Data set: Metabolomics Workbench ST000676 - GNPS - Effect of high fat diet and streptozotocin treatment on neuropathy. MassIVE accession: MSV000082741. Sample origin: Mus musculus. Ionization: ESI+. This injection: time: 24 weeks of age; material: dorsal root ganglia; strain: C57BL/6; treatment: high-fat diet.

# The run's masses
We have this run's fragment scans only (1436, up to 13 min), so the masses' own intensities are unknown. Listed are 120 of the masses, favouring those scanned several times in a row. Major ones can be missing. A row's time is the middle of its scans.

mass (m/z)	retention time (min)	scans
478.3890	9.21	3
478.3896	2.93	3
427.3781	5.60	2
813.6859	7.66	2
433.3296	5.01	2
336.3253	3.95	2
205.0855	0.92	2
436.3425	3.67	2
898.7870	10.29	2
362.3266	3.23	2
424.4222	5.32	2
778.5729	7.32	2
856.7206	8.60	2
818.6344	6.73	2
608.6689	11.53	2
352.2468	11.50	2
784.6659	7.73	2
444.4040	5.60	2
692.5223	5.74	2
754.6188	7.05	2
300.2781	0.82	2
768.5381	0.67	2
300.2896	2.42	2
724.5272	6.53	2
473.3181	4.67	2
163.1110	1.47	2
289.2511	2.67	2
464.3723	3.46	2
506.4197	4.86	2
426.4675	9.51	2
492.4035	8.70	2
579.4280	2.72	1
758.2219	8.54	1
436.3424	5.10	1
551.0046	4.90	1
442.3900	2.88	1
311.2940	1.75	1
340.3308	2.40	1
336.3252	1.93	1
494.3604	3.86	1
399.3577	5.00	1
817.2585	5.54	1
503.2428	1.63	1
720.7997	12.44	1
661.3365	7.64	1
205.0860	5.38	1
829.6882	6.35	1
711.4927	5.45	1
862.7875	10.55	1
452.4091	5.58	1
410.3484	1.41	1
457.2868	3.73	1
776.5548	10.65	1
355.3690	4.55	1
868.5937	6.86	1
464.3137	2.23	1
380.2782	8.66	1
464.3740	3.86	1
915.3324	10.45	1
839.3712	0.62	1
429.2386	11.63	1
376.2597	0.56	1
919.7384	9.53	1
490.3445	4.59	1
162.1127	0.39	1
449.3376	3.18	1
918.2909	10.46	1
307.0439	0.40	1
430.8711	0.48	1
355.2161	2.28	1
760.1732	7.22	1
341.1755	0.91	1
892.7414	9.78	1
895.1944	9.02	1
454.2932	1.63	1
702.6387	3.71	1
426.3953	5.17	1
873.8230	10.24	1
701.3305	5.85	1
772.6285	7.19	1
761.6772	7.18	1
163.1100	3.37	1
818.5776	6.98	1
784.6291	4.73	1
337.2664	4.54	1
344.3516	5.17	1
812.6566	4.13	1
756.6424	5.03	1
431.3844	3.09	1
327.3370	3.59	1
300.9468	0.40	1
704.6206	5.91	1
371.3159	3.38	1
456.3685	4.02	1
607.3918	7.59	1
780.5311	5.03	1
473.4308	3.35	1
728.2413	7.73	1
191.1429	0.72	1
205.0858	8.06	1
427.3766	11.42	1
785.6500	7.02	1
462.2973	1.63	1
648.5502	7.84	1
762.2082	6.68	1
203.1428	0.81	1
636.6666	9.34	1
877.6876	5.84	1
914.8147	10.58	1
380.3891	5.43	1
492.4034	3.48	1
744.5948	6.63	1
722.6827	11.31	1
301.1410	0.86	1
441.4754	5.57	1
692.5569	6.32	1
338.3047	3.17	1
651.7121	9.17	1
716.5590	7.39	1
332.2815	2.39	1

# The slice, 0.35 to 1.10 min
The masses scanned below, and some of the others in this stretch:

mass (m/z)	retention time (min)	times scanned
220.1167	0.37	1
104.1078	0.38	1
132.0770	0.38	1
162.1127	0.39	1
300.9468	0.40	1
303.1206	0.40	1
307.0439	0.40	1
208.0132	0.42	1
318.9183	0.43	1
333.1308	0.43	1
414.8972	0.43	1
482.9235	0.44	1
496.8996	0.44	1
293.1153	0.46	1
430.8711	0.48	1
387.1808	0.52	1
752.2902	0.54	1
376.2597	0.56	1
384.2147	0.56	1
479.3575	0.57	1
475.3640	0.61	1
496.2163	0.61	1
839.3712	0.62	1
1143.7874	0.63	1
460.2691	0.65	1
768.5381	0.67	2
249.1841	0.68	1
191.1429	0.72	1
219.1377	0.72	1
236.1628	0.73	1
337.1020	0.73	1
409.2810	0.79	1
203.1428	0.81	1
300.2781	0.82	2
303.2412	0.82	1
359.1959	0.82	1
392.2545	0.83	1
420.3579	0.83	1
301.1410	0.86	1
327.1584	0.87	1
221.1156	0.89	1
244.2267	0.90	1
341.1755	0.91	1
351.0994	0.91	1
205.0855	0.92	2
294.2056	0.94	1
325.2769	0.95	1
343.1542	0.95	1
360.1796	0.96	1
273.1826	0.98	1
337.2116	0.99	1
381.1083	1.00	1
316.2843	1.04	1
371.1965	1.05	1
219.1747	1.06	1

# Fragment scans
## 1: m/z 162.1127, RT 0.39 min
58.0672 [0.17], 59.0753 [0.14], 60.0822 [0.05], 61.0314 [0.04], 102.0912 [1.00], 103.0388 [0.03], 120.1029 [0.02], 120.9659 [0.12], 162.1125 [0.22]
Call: Ion formula C7H16NO3+; adduct and structure open.
Peak formulas, by exact mass:
  m/z 162.1125 precursor
  m/z 102.0912 C5H12NO+ loss of C2H4O2

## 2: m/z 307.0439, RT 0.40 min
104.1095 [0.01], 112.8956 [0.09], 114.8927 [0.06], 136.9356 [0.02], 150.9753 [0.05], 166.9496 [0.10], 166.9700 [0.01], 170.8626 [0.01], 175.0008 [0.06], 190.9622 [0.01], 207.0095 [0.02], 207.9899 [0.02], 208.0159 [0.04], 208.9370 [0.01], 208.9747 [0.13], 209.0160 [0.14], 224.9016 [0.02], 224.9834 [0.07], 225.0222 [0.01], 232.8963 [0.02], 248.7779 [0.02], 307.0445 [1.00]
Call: Likely inorganic or metal-containing ion.

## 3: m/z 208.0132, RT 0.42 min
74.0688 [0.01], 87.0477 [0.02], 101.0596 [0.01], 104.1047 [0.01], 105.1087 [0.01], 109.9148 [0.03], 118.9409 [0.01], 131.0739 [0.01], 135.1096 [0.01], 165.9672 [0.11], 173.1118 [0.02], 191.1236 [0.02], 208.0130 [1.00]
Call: Likely inorganic or metal-containing ion. A better scan would help confirm this.

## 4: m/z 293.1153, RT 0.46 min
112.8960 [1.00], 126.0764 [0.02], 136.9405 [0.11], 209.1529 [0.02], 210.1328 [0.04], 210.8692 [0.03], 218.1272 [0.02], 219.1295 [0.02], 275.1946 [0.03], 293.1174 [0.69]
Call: Likely inorganic or metal-containing ion.

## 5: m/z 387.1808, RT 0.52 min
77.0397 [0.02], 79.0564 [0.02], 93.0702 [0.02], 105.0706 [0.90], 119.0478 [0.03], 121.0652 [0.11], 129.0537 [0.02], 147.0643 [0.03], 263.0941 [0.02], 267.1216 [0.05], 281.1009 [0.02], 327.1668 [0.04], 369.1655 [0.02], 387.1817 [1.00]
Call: Likely formula C22H26O6 ([M+H]+, ion C22H27O6+).
Peak formulas, by exact mass:
  m/z 387.1817 precursor
  m/z 267.1216 C14H19O5+
  m/z 121.0652 C8H9O+
  m/z 105.0706 C8H9+
Structure candidates for C22H26O6 [M+H]+, most likely first:
  Cc1ccc(C2OC3COC(c4ccc(C)cc4)OC3C(C(O)CO)O2)cc1: 0.51
  Cc1ccc(C2OCC(C3OC(c4ccc(C)cc4)OC3C(O)CO)O2)cc1: 0.05
  Cc1ccc(C2OCC(C(O)C(O)C3COC(c4ccc(C)cc4)O3)O2)cc1: 0.04
  none of these: 0.40

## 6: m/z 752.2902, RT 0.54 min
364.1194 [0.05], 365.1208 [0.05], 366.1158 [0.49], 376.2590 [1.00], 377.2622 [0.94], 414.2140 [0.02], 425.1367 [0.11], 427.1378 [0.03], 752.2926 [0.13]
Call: Candidate ion formulas, none certain: C32H51NO17P+ 0.21.

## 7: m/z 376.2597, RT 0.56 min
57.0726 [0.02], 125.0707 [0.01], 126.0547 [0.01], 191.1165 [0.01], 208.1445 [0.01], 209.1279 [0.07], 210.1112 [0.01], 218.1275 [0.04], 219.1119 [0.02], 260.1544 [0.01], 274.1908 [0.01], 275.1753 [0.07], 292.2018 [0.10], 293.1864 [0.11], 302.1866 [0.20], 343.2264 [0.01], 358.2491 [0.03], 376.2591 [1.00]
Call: Ion formula C21H34N3O3+; adduct and structure open.
Peak formulas, by exact mass:
  m/z 376.2591 precursor
  m/z 358.2491 C21H32N3O2+ loss of H2O
  m/z 302.1866 C17H24N3O2+ loss of C4H10O
  m/z 293.1864 C16H25N2O3+ loss of C5H9N
  m/z 292.2018 C16H26N3O2+ loss of C5H8O
  m/z 275.1753 C16H23N2O2+
  m/z 219.1119 C12H15N2O2+
  m/z 218.1275 C12H16N3O+
  m/z 210.1112 C11H16NO3+
  m/z 209.1279 C11H17N2O2+
  m/z 208.1445 C11H18N3O+
  m/z 191.1165 C11H15N2O+
  m/z 126.0547 C6H8NO2+
  m/z 125.0707 C6H9N2O+

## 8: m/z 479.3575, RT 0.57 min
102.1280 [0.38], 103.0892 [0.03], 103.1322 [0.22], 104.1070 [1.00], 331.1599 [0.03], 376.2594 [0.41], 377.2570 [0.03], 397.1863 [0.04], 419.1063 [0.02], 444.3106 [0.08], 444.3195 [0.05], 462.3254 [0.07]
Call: Low-mass fragments fit 104.1070 C5H14NO+, 102.1280 C6H16N+. Possible markers: 104.1070 (choline).

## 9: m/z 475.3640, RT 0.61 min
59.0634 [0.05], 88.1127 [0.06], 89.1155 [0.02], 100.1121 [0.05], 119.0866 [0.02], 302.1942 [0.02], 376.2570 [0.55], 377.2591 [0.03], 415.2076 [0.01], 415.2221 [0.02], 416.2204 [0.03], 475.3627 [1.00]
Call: Low-mass fragments fit 100.1121 C6H14N+, 88.1127 C5H14N+.

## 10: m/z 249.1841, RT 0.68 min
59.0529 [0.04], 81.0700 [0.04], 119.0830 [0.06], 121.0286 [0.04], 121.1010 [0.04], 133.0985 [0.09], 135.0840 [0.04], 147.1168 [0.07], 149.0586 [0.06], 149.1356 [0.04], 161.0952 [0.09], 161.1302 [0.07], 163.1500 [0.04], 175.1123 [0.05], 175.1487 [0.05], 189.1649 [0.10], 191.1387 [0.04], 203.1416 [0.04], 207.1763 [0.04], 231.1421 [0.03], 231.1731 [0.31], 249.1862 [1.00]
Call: Ion formula C16H25O2+; adduct and structure open.
Peak formulas, by exact mass:
  m/z 249.1862 precursor
  m/z 231.1731 C16H23O+ loss of H2O
  m/z 203.1416 C14H19O+ loss of C2H6O
  m/z 189.1649 C14H21+ loss of C2H4O2
  m/z 175.1487 C13H19+ loss of C3H6O2
  m/z 175.1123 C12H15O+ loss of C4H10O
  m/z 161.0952 C11H13O+ loss of C5H12O
  m/z 149.0586 C9H9O2+
  m/z 147.1168 C11H15+
  m/z 121.1010 C9H13+
  m/z 121.0286 C7H5O2+
  m/z 81.0700 C6H9+

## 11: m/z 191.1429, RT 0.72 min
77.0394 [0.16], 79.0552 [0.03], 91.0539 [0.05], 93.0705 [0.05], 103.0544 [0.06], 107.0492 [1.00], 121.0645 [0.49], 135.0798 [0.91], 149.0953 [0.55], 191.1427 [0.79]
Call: Ion formula C13H19O+; adduct and structure open.
Peak formulas, by exact mass:
  m/z 191.1427 precursor
  m/z 149.0953 C10H13O+ loss of C3H6
  m/z 135.0798 C9H11O+ loss of C4H8
  m/z 121.0645 C8H9O+ loss of C5H10
  m/z 107.0492 C7H7O+ loss of C6H12
  m/z 103.0544 C8H7+ loss of C5H12O
  m/z 93.0705 C7H9+ loss of C6H10O
  m/z 91.0539 C7H7+
  m/z 77.0394 C6H5+

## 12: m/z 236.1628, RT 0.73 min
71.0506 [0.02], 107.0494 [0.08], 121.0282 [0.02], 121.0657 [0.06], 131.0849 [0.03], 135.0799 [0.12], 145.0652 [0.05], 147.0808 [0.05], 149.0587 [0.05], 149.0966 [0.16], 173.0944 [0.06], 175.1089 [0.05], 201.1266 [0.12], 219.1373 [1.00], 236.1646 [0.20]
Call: Ion formula C14H22NO2+; adduct and structure open.
Peak formulas, by exact mass:
  m/z 236.1646 precursor
  m/z 219.1373 C14H19O2+ loss of NH3
  m/z 201.1266 C14H17O+ loss of H2O + NH3
  m/z 149.0966 C10H13O+ loss of C4H9NO
  m/z 149.0587 C9H9O2+ loss of C5H13N
  m/z 147.0808 C10H11O+ loss of C4H11NO
  m/z 135.0799 C9H11O+
  m/z 121.0657 C8H9O+
  m/z 107.0494 C7H7O+

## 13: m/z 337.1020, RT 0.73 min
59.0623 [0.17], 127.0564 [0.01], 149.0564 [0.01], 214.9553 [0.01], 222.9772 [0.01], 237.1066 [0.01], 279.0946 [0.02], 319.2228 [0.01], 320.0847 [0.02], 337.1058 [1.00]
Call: Best ion formula, uncertain: C18H18NaO5+. This ion alone may not settle the call.

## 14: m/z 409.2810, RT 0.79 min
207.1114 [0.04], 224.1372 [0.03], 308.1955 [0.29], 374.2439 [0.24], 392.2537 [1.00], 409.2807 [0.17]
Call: Best ion formula, uncertain: C21H37N4O4+.
Peak formulas, by exact mass:
  m/z 409.2807 precursor
  m/z 392.2537 C21H34N3O4+ loss of NH3
  m/z 374.2439 C21H32N3O3+ loss of H2O + NH3
  m/z 308.1955 C16H26N3O3+
  m/z 207.1114 C11H15N2O2+

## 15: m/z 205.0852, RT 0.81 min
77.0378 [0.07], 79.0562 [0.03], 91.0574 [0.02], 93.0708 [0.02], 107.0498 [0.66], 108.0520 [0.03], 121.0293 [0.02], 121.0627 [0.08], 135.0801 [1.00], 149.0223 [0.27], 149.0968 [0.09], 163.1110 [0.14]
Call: Ion formula C12H13O3+; adduct and structure open.
Peak formulas, by exact mass:
  m/z 149.0968 C10H13O+ loss of C2O2
  m/z 149.0223 C8H5O3+ loss of C4H8
  m/z 135.0801 C9H11O+ loss of C3H2O2
  m/z 107.0498 C7H7O+ loss of C5H6O2
  m/z 77.0378 C6H5+
Structure candidates for C12H14O4 [M+H-H2O]+, most likely first:
  Monobutyl phthalate, CCCCOC(=O)c1ccccc1C(=O)O: 0.07
  Diethyl phthalate, CCOC(=O)c1ccccc1C(=O)OCC: 0.05
  none of these: 0.88

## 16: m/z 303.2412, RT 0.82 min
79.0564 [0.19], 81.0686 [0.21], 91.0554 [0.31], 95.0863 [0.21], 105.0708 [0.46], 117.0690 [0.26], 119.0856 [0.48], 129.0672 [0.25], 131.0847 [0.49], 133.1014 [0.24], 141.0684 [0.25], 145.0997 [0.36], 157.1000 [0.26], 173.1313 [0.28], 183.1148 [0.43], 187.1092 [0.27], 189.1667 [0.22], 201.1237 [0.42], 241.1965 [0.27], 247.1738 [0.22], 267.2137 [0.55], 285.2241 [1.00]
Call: Low-mass fragments fit 133.1014 C10H13+, 119.0856 C9H11+, 95.0863 C7H11+.

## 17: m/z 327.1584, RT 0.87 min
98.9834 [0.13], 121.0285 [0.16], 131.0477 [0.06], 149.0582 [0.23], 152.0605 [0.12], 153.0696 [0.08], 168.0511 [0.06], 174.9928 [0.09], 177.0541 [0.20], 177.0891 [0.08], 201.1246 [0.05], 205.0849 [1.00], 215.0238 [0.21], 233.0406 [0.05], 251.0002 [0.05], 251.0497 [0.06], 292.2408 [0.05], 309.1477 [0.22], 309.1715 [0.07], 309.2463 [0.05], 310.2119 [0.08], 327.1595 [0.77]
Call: Likely formula C20H22O4 ([M+H]+, ion C20H23O4+).
Peak formulas, by exact mass:
  m/z 327.1595 precursor
  m/z 309.1477 C20H21O3+ loss of H2O
  m/z 205.0849 C12H13O3+
  m/z 177.0541 C10H9O3+
  m/z 153.0696 C12H9+
  m/z 121.0285 C7H5O2+

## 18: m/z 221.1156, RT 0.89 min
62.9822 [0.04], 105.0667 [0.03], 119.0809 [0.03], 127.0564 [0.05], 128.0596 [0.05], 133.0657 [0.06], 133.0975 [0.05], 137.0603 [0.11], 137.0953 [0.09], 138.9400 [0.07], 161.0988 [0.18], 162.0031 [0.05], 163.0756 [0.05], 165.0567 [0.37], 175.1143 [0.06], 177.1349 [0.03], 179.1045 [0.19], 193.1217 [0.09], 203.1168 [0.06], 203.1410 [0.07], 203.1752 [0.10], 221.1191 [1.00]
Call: Mass differences fit C2H2O to 179.1045.

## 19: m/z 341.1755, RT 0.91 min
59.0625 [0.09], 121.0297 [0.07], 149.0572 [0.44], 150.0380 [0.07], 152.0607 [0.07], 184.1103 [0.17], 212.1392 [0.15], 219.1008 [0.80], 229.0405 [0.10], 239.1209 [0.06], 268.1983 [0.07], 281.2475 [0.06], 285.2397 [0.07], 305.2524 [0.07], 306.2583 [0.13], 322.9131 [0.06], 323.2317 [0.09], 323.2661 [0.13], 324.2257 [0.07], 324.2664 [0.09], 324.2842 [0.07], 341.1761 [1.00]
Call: Likely formula C21H24O4 ([M+H]+, ion C21H25O4+).
Peak formulas, by exact mass:
  m/z 341.1761 precursor
  m/z 219.1008 C13H15O3+

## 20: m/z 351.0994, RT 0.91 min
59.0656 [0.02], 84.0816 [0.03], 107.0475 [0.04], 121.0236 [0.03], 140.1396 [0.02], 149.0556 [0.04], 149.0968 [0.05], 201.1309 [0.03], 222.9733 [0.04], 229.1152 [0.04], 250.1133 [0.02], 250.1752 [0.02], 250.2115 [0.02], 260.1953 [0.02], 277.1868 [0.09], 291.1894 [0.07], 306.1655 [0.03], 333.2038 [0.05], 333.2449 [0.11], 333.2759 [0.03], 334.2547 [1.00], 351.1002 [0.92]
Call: Ion formula C19H20KO4+; adduct and structure open. This ion alone may not settle the call.

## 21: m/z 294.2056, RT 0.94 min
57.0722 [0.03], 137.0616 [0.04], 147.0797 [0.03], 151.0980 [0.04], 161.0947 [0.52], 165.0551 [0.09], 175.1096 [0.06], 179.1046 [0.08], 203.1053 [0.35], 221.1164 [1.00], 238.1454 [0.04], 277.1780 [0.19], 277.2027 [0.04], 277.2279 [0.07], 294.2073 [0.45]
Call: Ion formula C17H28NO3+; adduct and structure open.
Peak formulas, by exact mass:
  m/z 294.2073 precursor
  m/z 277.1780 C17H25O3+ loss of NH3
  m/z 238.1454 C13H20NO3+ loss of C4H8
  m/z 221.1164 C13H17O3+ loss of C4H11N
  m/z 165.0551 C9H9O3+
  m/z 161.0947 C11H13O+

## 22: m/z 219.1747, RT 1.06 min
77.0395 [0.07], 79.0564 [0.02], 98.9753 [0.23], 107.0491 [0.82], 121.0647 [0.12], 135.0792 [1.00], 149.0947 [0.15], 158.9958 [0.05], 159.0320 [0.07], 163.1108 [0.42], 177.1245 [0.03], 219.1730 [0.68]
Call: Ion formula C15H23O+; adduct and structure open.
Peak formulas, by exact mass:
  m/z 219.1730 precursor
  m/z 163.1108 C11H15O+ loss of C4H8
  m/z 149.0947 C10H13O+ loss of C5H10
  m/z 135.0792 C9H11O+ loss of C6H12
  m/z 121.0647 C8H9O+ loss of C7H14
  m/z 107.0491 C7H7O+
  m/z 77.0395 C6H5+

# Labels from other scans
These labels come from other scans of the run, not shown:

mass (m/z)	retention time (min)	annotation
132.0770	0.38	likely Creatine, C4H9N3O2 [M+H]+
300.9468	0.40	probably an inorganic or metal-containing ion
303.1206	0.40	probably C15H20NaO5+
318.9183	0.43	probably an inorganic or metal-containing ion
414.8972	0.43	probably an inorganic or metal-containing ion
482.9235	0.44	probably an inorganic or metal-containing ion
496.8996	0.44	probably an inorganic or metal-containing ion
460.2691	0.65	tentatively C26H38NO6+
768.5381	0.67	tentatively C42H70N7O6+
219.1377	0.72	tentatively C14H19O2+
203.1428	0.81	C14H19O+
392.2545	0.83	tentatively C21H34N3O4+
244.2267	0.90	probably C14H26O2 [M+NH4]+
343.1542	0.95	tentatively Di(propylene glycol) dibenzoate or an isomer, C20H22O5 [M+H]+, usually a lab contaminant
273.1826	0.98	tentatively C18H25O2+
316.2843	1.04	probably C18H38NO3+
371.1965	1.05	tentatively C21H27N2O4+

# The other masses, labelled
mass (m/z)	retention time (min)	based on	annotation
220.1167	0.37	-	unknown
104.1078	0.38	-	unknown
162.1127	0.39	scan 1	C7H16NO3+
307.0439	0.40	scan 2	probably an inorganic or metal-containing ion
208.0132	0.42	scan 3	probably an inorganic or metal-containing ion
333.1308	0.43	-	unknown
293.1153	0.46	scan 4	probably an inorganic or metal-containing ion
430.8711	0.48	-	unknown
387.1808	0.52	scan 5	probably C22H26O6 [M+H]+
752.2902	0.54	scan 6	unknown
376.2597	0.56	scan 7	C21H34N3O3+
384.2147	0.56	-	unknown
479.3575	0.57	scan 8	unknown
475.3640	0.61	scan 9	unknown
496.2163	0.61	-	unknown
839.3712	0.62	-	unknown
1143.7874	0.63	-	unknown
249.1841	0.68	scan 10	C16H25O2+
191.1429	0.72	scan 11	C13H19O+
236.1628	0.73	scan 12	C14H22NO2+
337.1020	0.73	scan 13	tentatively C18H18NaO5+
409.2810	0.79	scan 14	tentatively C21H37N4O4+
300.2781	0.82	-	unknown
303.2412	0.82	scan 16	unknown
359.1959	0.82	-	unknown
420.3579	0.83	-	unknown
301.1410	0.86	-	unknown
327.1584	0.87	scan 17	probably C20H22O4 [M+H]+
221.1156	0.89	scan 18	unknown
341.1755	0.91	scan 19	probably C21H24O4 [M+H]+
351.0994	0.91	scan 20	probably C19H20KO4+
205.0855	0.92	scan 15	C12H13O3+
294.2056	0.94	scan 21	C17H28NO3+
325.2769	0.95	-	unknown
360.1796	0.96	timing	probably [M+NH4]+ of the molecule that gives 343.1542 (tentatively Di(propylene glycol) dibenzoate or an isomer), usually a lab contaminant
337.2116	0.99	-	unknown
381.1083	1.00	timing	probably [M+K]+ of the molecule that gives 343.1542 (tentatively Di(propylene glycol) dibenzoate or an isomer), usually a lab contaminant
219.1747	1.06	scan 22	C15H23O+

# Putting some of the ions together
- At 0.95 min, 3 masses probably come from one molecule, tentatively Di(propylene glycol) dibenzoate or an isomer (C20H22O5), usually a lab contaminant: 343.1542 [M+H]+, 360.1796 [M+NH4]+ and 381.1083 [M+K]+.